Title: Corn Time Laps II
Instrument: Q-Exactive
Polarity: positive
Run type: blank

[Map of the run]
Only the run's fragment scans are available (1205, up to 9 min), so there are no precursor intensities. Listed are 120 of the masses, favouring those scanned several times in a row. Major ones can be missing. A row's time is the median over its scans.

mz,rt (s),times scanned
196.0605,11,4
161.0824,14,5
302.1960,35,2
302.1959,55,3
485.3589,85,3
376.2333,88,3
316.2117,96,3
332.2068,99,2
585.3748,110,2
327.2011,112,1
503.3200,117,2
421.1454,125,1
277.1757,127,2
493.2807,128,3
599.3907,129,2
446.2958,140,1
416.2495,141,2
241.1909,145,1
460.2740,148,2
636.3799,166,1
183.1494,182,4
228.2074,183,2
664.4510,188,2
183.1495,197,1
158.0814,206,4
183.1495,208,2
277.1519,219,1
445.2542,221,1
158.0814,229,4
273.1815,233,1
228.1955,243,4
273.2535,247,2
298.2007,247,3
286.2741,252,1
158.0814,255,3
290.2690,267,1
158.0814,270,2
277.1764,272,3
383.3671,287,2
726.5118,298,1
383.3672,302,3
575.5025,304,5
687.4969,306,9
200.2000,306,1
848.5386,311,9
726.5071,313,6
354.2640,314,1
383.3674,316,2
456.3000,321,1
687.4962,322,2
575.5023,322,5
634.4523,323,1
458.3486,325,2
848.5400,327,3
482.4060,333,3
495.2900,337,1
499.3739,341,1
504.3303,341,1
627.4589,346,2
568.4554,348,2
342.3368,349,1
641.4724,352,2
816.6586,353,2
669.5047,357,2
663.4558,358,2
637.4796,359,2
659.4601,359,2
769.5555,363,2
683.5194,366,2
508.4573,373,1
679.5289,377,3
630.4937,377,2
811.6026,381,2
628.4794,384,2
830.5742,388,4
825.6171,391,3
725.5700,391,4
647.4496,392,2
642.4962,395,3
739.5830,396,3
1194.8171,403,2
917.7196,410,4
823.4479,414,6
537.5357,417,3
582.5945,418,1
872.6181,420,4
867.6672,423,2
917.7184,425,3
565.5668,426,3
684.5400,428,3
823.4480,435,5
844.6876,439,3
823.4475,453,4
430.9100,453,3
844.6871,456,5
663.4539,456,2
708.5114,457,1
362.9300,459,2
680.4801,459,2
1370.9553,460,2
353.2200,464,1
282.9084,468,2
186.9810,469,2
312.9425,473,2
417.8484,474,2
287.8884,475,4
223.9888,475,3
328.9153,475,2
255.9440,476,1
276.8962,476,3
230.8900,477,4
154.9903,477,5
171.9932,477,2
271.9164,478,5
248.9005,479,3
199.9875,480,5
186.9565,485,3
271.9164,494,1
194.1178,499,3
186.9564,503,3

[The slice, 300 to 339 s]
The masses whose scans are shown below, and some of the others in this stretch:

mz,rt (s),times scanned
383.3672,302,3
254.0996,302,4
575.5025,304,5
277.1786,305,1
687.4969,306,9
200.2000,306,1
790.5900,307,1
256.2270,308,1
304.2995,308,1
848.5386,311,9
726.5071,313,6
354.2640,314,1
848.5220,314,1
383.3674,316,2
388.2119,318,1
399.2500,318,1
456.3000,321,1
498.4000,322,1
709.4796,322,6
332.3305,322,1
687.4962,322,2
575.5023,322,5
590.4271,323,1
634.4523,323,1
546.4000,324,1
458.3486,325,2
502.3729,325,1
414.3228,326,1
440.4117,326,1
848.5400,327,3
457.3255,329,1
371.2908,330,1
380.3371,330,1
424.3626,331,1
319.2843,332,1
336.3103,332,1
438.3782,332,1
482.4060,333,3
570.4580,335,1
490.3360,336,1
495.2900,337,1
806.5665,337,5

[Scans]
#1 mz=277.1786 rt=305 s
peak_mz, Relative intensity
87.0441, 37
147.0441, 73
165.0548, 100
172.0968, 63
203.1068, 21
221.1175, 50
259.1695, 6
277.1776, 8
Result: [M+H]+ of C17H24O3, probably 3,5-Di-tert-butyl-4-hydroxycinnamic acid, (E)-, CC(C)(C)c1cc(C=CC(=O)O)cc(C(C)(C)C)c1O. Confidence 0.71. Class: Cinnamic acids and derivatives.
Candidates for C17H24O3 [M+H]+, with the chance of each:
  0.71 3,5-Di-tert-butyl-4-hydroxycinnamic acid, (E)-, CC(C)(C)c1cc(C=CC(=O)O)cc(C(C)(C)C)c1O
  0.29 something else
Assigned peaks:
  m/z 87.0441 C4H7O2+
  m/z 147.0441 C9H7O2+ coumaroyl acylium
  m/z 165.0548 C9H9O3+
  m/z 203.1068 C13H15O2+ loss of C4H10O
  m/z 221.1175 C13H17O3+ from *c1cc(C=CC(=O)O)cc(C(C)(C)C)c1O
  m/z 259.1695 C17H23O2+ loss of H2O
  m/z 277.1776 precursor

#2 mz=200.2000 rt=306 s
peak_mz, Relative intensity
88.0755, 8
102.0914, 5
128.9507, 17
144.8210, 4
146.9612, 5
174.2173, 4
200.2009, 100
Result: Best ion formula, uncertain: C12H26NO+.

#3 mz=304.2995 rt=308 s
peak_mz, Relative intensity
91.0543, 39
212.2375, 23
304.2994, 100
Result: [M]+ of C21H38N: Benzododecinium, CCCCCCCCCCCC[N+](C)(C)Cc1ccccc1, or an isomer much like it. Confidence 0.97. Class: Benzene and substituted derivatives.
Assigned peaks:
  m/z 91.0543 C7H7+
  m/z 212.2375 C14H30N+ loss of C7H8
  m/z 304.2994 precursor

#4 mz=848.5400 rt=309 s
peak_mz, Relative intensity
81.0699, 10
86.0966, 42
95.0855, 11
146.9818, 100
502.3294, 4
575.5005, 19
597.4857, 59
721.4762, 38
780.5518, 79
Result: Best ion formula, uncertain: C45H80NNaO10P+. Another ion of the same compound would help confirm this. Confidence 0.83.
Assigned peaks:
  m/z 81.0699 C6H9+
  m/z 86.0966 C5H12N+
  m/z 95.0855 C7H11+
  m/z 146.9818 C2H5NaO4P+

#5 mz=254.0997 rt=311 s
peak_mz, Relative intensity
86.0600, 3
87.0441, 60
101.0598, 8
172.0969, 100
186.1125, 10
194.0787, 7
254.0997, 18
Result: Tentatively 2-[acetyl(2-acetyloxyethyl)amino]ethyl acetate, CC(=O)OCCN(CCOC(C)=O)C(C)=O (C10H17NO5, [M+Na]+). Confidence 0.65.
Candidates for C10H17NO5 [M+Na]+, with the chance of each:
  0.65 2-[acetyl(2-acetyloxyethyl)amino]ethyl acetate, CC(=O)OCCN(CCOC(C)=O)C(C)=O
  0.35 something else
Assigned peaks:
  m/z 87.0441 C4H7O2+
  m/z 101.0598 C5H9O2+
  m/z 172.0969 C8H14NO3+ loss of C2H3NaO2
  m/z 186.1125 C9H16NO3+ loss of CHNaO2
  m/z 194.0787 C8H13NNaO3+ loss of C2H4O2
  m/z 254.0997 precursor

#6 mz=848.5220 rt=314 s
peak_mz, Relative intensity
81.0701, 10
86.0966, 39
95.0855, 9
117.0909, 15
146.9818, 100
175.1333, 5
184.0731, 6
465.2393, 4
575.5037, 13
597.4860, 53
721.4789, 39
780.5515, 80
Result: Low-mass fragments fit 95.0855 C7H11+, 86.0966 C5H12N+, 81.0701 C6H9+.

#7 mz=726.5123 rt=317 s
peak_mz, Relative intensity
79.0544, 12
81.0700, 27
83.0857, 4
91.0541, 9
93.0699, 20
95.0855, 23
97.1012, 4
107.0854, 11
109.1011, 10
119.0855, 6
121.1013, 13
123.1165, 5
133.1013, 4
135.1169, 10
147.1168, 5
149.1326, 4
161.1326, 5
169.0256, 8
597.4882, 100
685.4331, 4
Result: Tentatively CCC=CCC=CCC=CCCCCCCCC(=O)OC(COC(=O)CCCCCCCC=CCC=CCCCCC)COP(=O)(O)OC or a related isomer (C40H69O8P, [M+NH4]+). Confidence 0.66. Class: Glycerophospholipids.
Assigned peaks:
  m/z 79.0544 C6H7+
  m/z 81.0700 C6H9+
  m/z 91.0541 C7H7+
  m/z 93.0699 C7H9+
  m/z 95.0855 C7H11+
  m/z 97.1012 C7H13+
  m/z 107.0854 C8H11+
  m/z 109.1011 C8H13+
  m/z 119.0855 C9H11+
  m/z 121.1013 C9H13+
  m/z 123.1165 C9H15+
  m/z 133.1013 C10H13+
  m/z 135.1169 C10H15+
  m/z 147.1168 C11H15+
  m/z 149.1326 C11H17+
  m/z 161.1326 C12H17+
  m/z 169.0256 C4H10O5P+

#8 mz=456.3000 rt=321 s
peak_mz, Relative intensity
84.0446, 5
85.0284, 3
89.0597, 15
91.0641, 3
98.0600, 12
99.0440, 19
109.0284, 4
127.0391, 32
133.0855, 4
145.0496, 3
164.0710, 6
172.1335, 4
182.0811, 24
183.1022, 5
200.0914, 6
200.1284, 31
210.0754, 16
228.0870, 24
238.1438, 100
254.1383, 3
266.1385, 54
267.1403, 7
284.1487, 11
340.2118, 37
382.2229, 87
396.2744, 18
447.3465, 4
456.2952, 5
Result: Best ion formula, uncertain: C24H42NO7+. A better scan would help confirm this. Confidence 0.67.
Assigned peaks:
  m/z 84.0446 C4H6NO+
  m/z 98.0600 C5H8NO+
  m/z 99.0440 C5H7O2+
  m/z 109.0284 C6H5O2+
  m/z 127.0391 C6H7O3+
  m/z 164.0710 C9H10NO2+
  m/z 182.0811 C9H12NO3+
  m/z 183.1022 C10H15O3+
  m/z 200.0914 C9H14NO4+
  m/z 200.1284 C10H18NO3+
  m/z 210.0754 C10H12NO4+
  m/z 228.0870 C10H14NO5+
  m/z 238.1438 C13H20NO3+
  m/z 266.1385 C14H20NO4+
  m/z 284.1487 C14H22NO5+
  m/z 340.2118 C18H30NO5+
  m/z 382.2229 C20H32NO6+ loss of C4H10O
  m/z 396.2744 C22H38NO5+ loss of C2H4O2
  m/z 456.2952 precursor

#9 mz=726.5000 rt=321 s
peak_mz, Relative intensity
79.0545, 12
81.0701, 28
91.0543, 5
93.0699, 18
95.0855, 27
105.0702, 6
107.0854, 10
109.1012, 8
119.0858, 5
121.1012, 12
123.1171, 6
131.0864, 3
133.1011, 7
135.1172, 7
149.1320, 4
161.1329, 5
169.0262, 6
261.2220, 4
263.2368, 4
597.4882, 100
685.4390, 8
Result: Tentatively CCC=CCC=CCC=CCCCCCCCC(=O)OC(COC(=O)CCCCCCCC=CCC=CCCCCC)COP(=O)(O)OC or a related isomer (C40H69O8P, [M+NH4]+). Confidence 0.66.
Assigned peaks:
  m/z 79.0545 C6H7+
  m/z 81.0701 C6H9+
  m/z 91.0543 C7H7+
  m/z 93.0699 C7H9+
  m/z 95.0855 C7H11+
  m/z 105.0702 C8H9+
  m/z 107.0854 C8H11+
  m/z 109.1012 C8H13+
  m/z 119.0858 C9H11+
  m/z 121.1012 C9H13+
  m/z 123.1171 C9H15+
  m/z 133.1011 C10H13+
  m/z 135.1172 C10H15+
  m/z 161.1329 C12H17+
  m/z 169.0262 C4H10O5P+
  m/z 261.2220 C18H29O+
  m/z 263.2368 C18H31O+

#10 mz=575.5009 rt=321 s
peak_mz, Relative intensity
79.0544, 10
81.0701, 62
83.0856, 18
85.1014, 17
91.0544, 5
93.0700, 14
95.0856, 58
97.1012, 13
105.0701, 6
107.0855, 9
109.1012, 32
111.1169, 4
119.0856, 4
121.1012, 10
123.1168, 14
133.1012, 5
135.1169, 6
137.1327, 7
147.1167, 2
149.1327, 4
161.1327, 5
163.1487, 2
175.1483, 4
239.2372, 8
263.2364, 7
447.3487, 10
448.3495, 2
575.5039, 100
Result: Low-mass fragments fit 161.1327 C12H17+, 149.1327 C11H17+, 137.1327 C10H17+, 135.1169 C10H15+, 133.1012 C10H13+, 123.1168 C9H15+, 121.1012 C9H13+, 119.0856 C9H11+, 111.1169 C8H15+, 109.1012 C8H13+, 107.0855 C8H11+, 105.0701 C8H9+, 97.1012 C7H13+, 95.0856 C7H11+, 93.0700 C7H9+, 91.0544 C7H7+, 85.1014 C6H13+, 83.0856 C6H11+, 81.0701 C6H9+, 79.0544 C6H7+. Candidate ion formulas, none certain: C37H67O4+, score 0.42.

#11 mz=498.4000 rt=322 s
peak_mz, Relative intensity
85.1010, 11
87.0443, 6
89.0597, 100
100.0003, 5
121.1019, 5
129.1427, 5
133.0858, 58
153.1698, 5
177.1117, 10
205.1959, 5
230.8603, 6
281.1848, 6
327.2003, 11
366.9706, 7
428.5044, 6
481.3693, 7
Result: Tentatively CCCCCCCCCCCOCCOCCOCCOCCOCCOCCOCCO or a related isomer (C25H52O8, [M+NH4]+). Confidence 0.52.
Assigned peaks:
  m/z 85.1010 C6H13+
  m/z 87.0443 C4H7O2+
  m/z 89.0597 C4H9O2+
  m/z 121.1019 C9H13+
  m/z 133.0858 C6H13O3+
  m/z 177.1117 C8H17O4+
  m/z 205.1959 C15H25+
  m/z 327.2003 C14H31O8+

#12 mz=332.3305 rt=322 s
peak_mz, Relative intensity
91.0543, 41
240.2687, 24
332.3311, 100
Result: [M]+ of C23H42N: Benzyl-dimethyl-tetradecylammonium, CCCCCCCCCCCCCC[N+](C)(C)Cc1ccccc1, or an isomer much like it. Confidence 0.97.
Assigned peaks:
  m/z 91.0543 C7H7+
  m/z 240.2687 C16H34N+ loss of C7H8
  m/z 332.3311 precursor

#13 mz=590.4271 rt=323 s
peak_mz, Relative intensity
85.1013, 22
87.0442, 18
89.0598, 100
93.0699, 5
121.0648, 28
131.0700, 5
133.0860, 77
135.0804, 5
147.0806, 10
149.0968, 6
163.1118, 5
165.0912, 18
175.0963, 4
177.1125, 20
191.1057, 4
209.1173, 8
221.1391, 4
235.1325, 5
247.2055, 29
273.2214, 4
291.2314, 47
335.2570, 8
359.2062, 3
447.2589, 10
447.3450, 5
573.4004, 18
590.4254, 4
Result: Tentatively CCCCCCCCCc1ccc(OCCOCCOCCOCCOCCOCCOCCOCCO)cc1 or a related isomer (C31H56O9, [M+NH4]+). Confidence 0.52. Class: Phenol ethers.
Candidates for C31H56O9 [M+NH4]+, with the chance of each:
  0.30 CCCCCCCCCc1ccc(OCCOCCOCCOCCOCCOCCOCCOCCO)cc1
  0.20 CCCCCCC(C)(C)c1ccc(OCCOCCOCCOCCOCCOCCOCCOCCO)cc1
  0.50 something else
Assigned peaks:
  m/z 85.1013 C6H13+
  m/z 87.0442 C4H7O2+
  m/z 93.0699 C7H9+
  m/z 121.0648 C8H9O+
  m/z 131.0700 C6H11O3+
  m/z 135.0804 C9H11O+
  m/z 147.0806 C10H11O+
  m/z 149.0968 C10H13O+
  m/z 163.1118 C11H15O+
  m/z 165.0912 C10H13O2+
  m/z 209.1173 C12H17O3+
  m/z 235.1325 C14H19O3+
  m/z 247.2055 C17H27O+
  m/z 291.2314 C19H31O2+
  m/z 447.2589 C22H39O9+
  m/z 447.3450 C28H47O4+
  m/z 573.4004 C31H57O9+ loss of NH3
  m/z 590.4254 precursor

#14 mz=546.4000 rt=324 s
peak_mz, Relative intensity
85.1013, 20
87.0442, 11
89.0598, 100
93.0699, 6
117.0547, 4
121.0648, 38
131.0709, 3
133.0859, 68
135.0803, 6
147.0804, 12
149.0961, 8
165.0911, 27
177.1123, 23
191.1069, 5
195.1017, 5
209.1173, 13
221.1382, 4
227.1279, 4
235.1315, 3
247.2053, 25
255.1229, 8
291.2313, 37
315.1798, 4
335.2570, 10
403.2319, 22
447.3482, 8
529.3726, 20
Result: Tentatively CCCCCCCCCc1ccc(OCCOCCOCCOCCOCCOCCOCCO)cc1 or a related isomer (C29H52O8, [M+NH4]+). Confidence 0.52.
Candidates for C29H52O8 [M+NH4]+, with the chance of each:
  0.22 CCCCCCCCCc1ccc(OCCOCCOCCOCCOCCOCCOCCO)cc1
  0.18 CCCCCCC(C)(C)c1ccc(OCCOCCOCCOCCOCCOCCOCCO)cc1
  0.60 something else
Assigned peaks:
  m/z 85.1013 C6H13+
  m/z 87.0442 C4H7O2+
  m/z 93.0699 C7H9+
  m/z 121.0648 C8H9O+
  m/z 135.0803 C9H11O+
  m/z 147.0804 C10H11O+
  m/z 149.0961 C10H13O+
  m/z 165.0911 C10H13O2+
  m/z 191.1069 C12H15O2+
  m/z 195.1017 C11H15O3+
  m/z 209.1173 C12H17O3+
  m/z 247.2053 C17H27O+
  m/z 255.1229 C13H19O5+
  m/z 291.2313 C19H31O2+
  m/z 403.2319 C20H35O8+
  m/z 447.3482 C28H47O4+
  m/z 529.3726 C29H53O8+ loss of NH3

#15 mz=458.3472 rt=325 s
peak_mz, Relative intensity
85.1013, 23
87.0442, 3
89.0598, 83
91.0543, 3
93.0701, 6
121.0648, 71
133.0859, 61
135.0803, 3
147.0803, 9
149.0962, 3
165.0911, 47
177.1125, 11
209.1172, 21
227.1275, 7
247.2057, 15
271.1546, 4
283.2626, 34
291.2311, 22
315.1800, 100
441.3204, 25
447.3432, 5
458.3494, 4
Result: C25H48NO6+; most likely C25H44O6 as [M+NH4]+. No structure assigned. Confidence 1.00.
Candidates for C25H44O6 [M+NH4]+, with the chance of each:
  0.28 CCCCCCC(C)(C)c1ccc(OCCOCCOCCOCCOCCO)cc1
  0.14 CCCCCCCCCc1ccc(OCCOCCOCCOCCOCCO)cc1
  0.58 something else
Assigned peaks:
  m/z 85.1013 C6H13+
  m/z 93.0701 C7H9+
  m/z 121.0648 C8H9O+
  m/z 147.0803 C10H11O+
  m/z 165.0911 C10H13O2+
  m/z 209.1172 C12H17O3+
  m/z 227.1275 C12H19O4+
  m/z 247.2057 C17H27O+
  m/z 283.2626 C18H35O2+
  m/z 315.1800 C16H27O6+
  m/z 441.3204 C25H45O6+ loss of NH3
  m/z 458.3494 precursor

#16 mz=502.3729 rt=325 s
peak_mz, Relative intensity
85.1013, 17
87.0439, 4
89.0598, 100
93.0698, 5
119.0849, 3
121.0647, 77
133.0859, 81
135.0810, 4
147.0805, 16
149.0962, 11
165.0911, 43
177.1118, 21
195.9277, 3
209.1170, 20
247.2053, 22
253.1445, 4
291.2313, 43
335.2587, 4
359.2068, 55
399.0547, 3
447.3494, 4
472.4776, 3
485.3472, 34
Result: C27H52NO7+; most likely C27H48O7 as [M+NH4]+. No structure assigned. Confidence 1.00.
Candidates for C27H48O7 [M+NH4]+, with the chance of each:
  0.21 CCCCCCC(C)(C)c1ccc(OCCOCCOCCOCCOCCOCCO)cc1
  0.14 CCCCCCCCCc1ccc(OCCOCCOCCOCCOCCOCCO)cc1
  0.65 something else
Assigned peaks:
  m/z 85.1013 C6H13+
  m/z 87.0439 C4H7O2+
  m/z 93.0698 C7H9+
  m/z 121.0647 C8H9O+
  m/z 147.0805 C10H11O+
  m/z 149.0962 C10H13O+
  m/z 165.0911 C10H13O2+
  m/z 209.1170 C12H17O3+
  m/z 247.2053 C17H27O+
  m/z 359.2068 C18H31O7+
  m/z 485.3472 C27H49O7+ loss of NH3

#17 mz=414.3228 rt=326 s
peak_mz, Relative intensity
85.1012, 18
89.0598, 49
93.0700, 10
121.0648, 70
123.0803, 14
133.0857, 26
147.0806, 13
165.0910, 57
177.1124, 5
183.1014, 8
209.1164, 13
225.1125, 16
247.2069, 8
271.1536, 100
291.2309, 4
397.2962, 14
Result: C23H44NO5+; most likely C23H40O5 as [M+NH4]+. No structure assigned. Confidence 0.99.
Assigned peaks:
  m/z 85.1012 C6H13+
  m/z 93.0700 C7H9+
  m/z 121.0648 C8H9O+
  m/z 123.0803 C8H11O+
  m/z 147.0806 C10H11O+
  m/z 165.0910 C10H13O2+
  m/z 183.1014 C10H15O3+
  m/z 209.1164 C12H17O3+
  m/z 225.1125 C12H17O4+
  m/z 271.1536 C14H23O5+
  m/z 397.2962 C23H41O5+ loss of NH3

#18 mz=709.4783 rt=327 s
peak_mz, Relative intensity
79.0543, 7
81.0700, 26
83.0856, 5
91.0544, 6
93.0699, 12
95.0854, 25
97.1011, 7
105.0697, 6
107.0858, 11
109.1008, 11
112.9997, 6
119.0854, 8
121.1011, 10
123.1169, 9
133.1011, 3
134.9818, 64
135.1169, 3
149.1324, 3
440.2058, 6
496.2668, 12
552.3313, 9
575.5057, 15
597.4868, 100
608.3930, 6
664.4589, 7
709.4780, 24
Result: Composition C38H71NaO8P+; not identified further. Confidence 0.92.
Assigned peaks:
  m/z 79.0543 C6H7+
  m/z 81.0700 C6H9+
  m/z 83.0856 C6H11+
  m/z 91.0544 C7H7+
  m/z 93.0699 C7H9+
  m/z 95.0854 C7H11+
  m/z 97.1011 C7H13+
  m/z 105.0697 C8H9+
  m/z 107.0858 C8H11+
  m/z 109.1008 C8H13+
  m/z 119.0854 C9H11+
  m/z 121.1011 C9H13+
  m/z 123.1169 C9H15+
  m/z 134.9818 CH5NaO4P+
  m/z 709.4780 precursor

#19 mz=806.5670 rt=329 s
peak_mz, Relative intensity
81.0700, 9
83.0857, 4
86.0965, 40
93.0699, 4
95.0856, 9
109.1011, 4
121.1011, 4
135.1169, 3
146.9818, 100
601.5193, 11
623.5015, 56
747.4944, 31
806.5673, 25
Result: C44H82NNaO8P+; most likely C44H82NO8P as [M+Na]+. No structure assigned. Confidence 0.82. Class: Glycerophospholipids.
Assigned peaks:
  m/z 81.0700 C6H9+
  m/z 86.0965 C5H12N+
  m/z 95.0856 C7H11+
  m/z 109.1011 C8H13+
  m/z 146.9818 C2H5NaO4P+
  m/z 747.4944 C41H73NaO8P+ loss of C3H9N
  m/z 806.5673 precursor

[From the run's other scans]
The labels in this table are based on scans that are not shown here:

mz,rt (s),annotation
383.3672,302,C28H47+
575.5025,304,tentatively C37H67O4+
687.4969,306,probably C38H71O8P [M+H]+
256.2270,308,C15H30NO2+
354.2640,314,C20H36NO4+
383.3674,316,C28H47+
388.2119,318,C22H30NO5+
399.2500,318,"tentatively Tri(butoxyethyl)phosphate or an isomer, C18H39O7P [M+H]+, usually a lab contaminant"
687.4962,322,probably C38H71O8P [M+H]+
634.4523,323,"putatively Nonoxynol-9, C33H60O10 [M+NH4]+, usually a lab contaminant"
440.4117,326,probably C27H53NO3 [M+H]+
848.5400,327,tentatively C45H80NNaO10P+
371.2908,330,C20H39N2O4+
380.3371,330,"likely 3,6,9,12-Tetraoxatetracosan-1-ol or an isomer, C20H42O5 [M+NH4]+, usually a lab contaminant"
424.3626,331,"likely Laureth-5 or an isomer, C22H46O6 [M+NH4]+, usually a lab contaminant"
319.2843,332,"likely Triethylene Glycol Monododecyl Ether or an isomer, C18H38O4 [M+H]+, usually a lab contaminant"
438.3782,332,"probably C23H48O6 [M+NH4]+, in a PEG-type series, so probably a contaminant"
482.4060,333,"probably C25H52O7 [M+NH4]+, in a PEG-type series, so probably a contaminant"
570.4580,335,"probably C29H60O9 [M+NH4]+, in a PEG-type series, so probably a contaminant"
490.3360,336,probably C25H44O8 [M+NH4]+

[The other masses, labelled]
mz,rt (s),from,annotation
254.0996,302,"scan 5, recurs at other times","tentatively 2-[acetyl(2-acetyloxyethyl)amino]ethyl acetate, C10H17NO5 [M+Na]+, usually a lab contaminant (perhaps background, or a peak's tail)"
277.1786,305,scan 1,"likely 3,5-Di-tert-butyl-4-hydroxycinnamic acid, (E)-, C17H24O3 [M+H]+, usually a lab contaminant"
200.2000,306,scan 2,tentatively C12H26NO+
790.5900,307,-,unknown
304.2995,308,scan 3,"Benzododecinium or an isomer, C21H38N [M]+, usually a lab contaminant"
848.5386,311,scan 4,tentatively C45H80NNaO10P+
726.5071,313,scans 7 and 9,"tentatively CCC=CCC=CCC=CCCCCCCCC(=O)OC(COC(=O)CCCCCCCC=CCC=CCCCCC)COP(=O)(O)OC or an isomer, C40H69O8P [M+NH4]+"
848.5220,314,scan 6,unknown
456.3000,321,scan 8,tentatively C24H42NO7+
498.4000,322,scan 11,"tentatively CCCCCCCCCCCOCCOCCOCCOCCOCCOCCOCCO or an isomer, C25H52O8 [M+NH4]+, usually a lab contaminant"
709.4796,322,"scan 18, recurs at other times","C38H71NaO8P+ (perhaps background, or a peak's tail)"
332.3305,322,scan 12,"Benzyl-dimethyl-tetradecylammonium or an isomer, C23H42N [M]+, usually a lab contaminant"
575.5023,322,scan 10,unknown
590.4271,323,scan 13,"tentatively CCCCCCCCCc1ccc(OCCOCCOCCOCCOCCOCCOCCOCCO)cc1 or an isomer, C31H56O9 [M+NH4]+, usually a lab contaminant"
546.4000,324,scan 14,"tentatively CCCCCCCCCc1ccc(OCCOCCOCCOCCOCCOCCOCCO)cc1 or an isomer, C29H52O8 [M+NH4]+, usually a lab contaminant"
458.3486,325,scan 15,"probably C25H44O6 [M+NH4]+, in a PEG-type series, so probably a contaminant"
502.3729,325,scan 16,"probably C27H48O7 [M+NH4]+, in a PEG-type series, so probably a contaminant"
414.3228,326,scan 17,"probably C23H40O5 [M+NH4]+, in a PEG-type series, so probably a contaminant"
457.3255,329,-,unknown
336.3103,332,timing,"probably [M+NH4]+ of the molecule that gives 319.2843 (likely Triethylene Glycol Monododecyl Ether or an isomer), usually a lab contaminant"
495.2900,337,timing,probably [M+Na]+ of the molecule that gives 490.3360 (C25H44O8)
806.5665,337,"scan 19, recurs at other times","probably C44H82NO8P [M+Na]+ (perhaps background, or a peak's tail)"

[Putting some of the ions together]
- At 332 s, 2 masses probably come from one molecule, likely Triethylene Glycol Monododecyl Ether or an isomer (C18H38O4), usually a lab contaminant: 319.2843 [M+H]+ and 336.3103 [M+NH4]+.
- At 336 s, 2 masses probably come from one molecule, C25H44O8: 490.3360 [M+NH4]+ and 495.2900 [M+Na]+.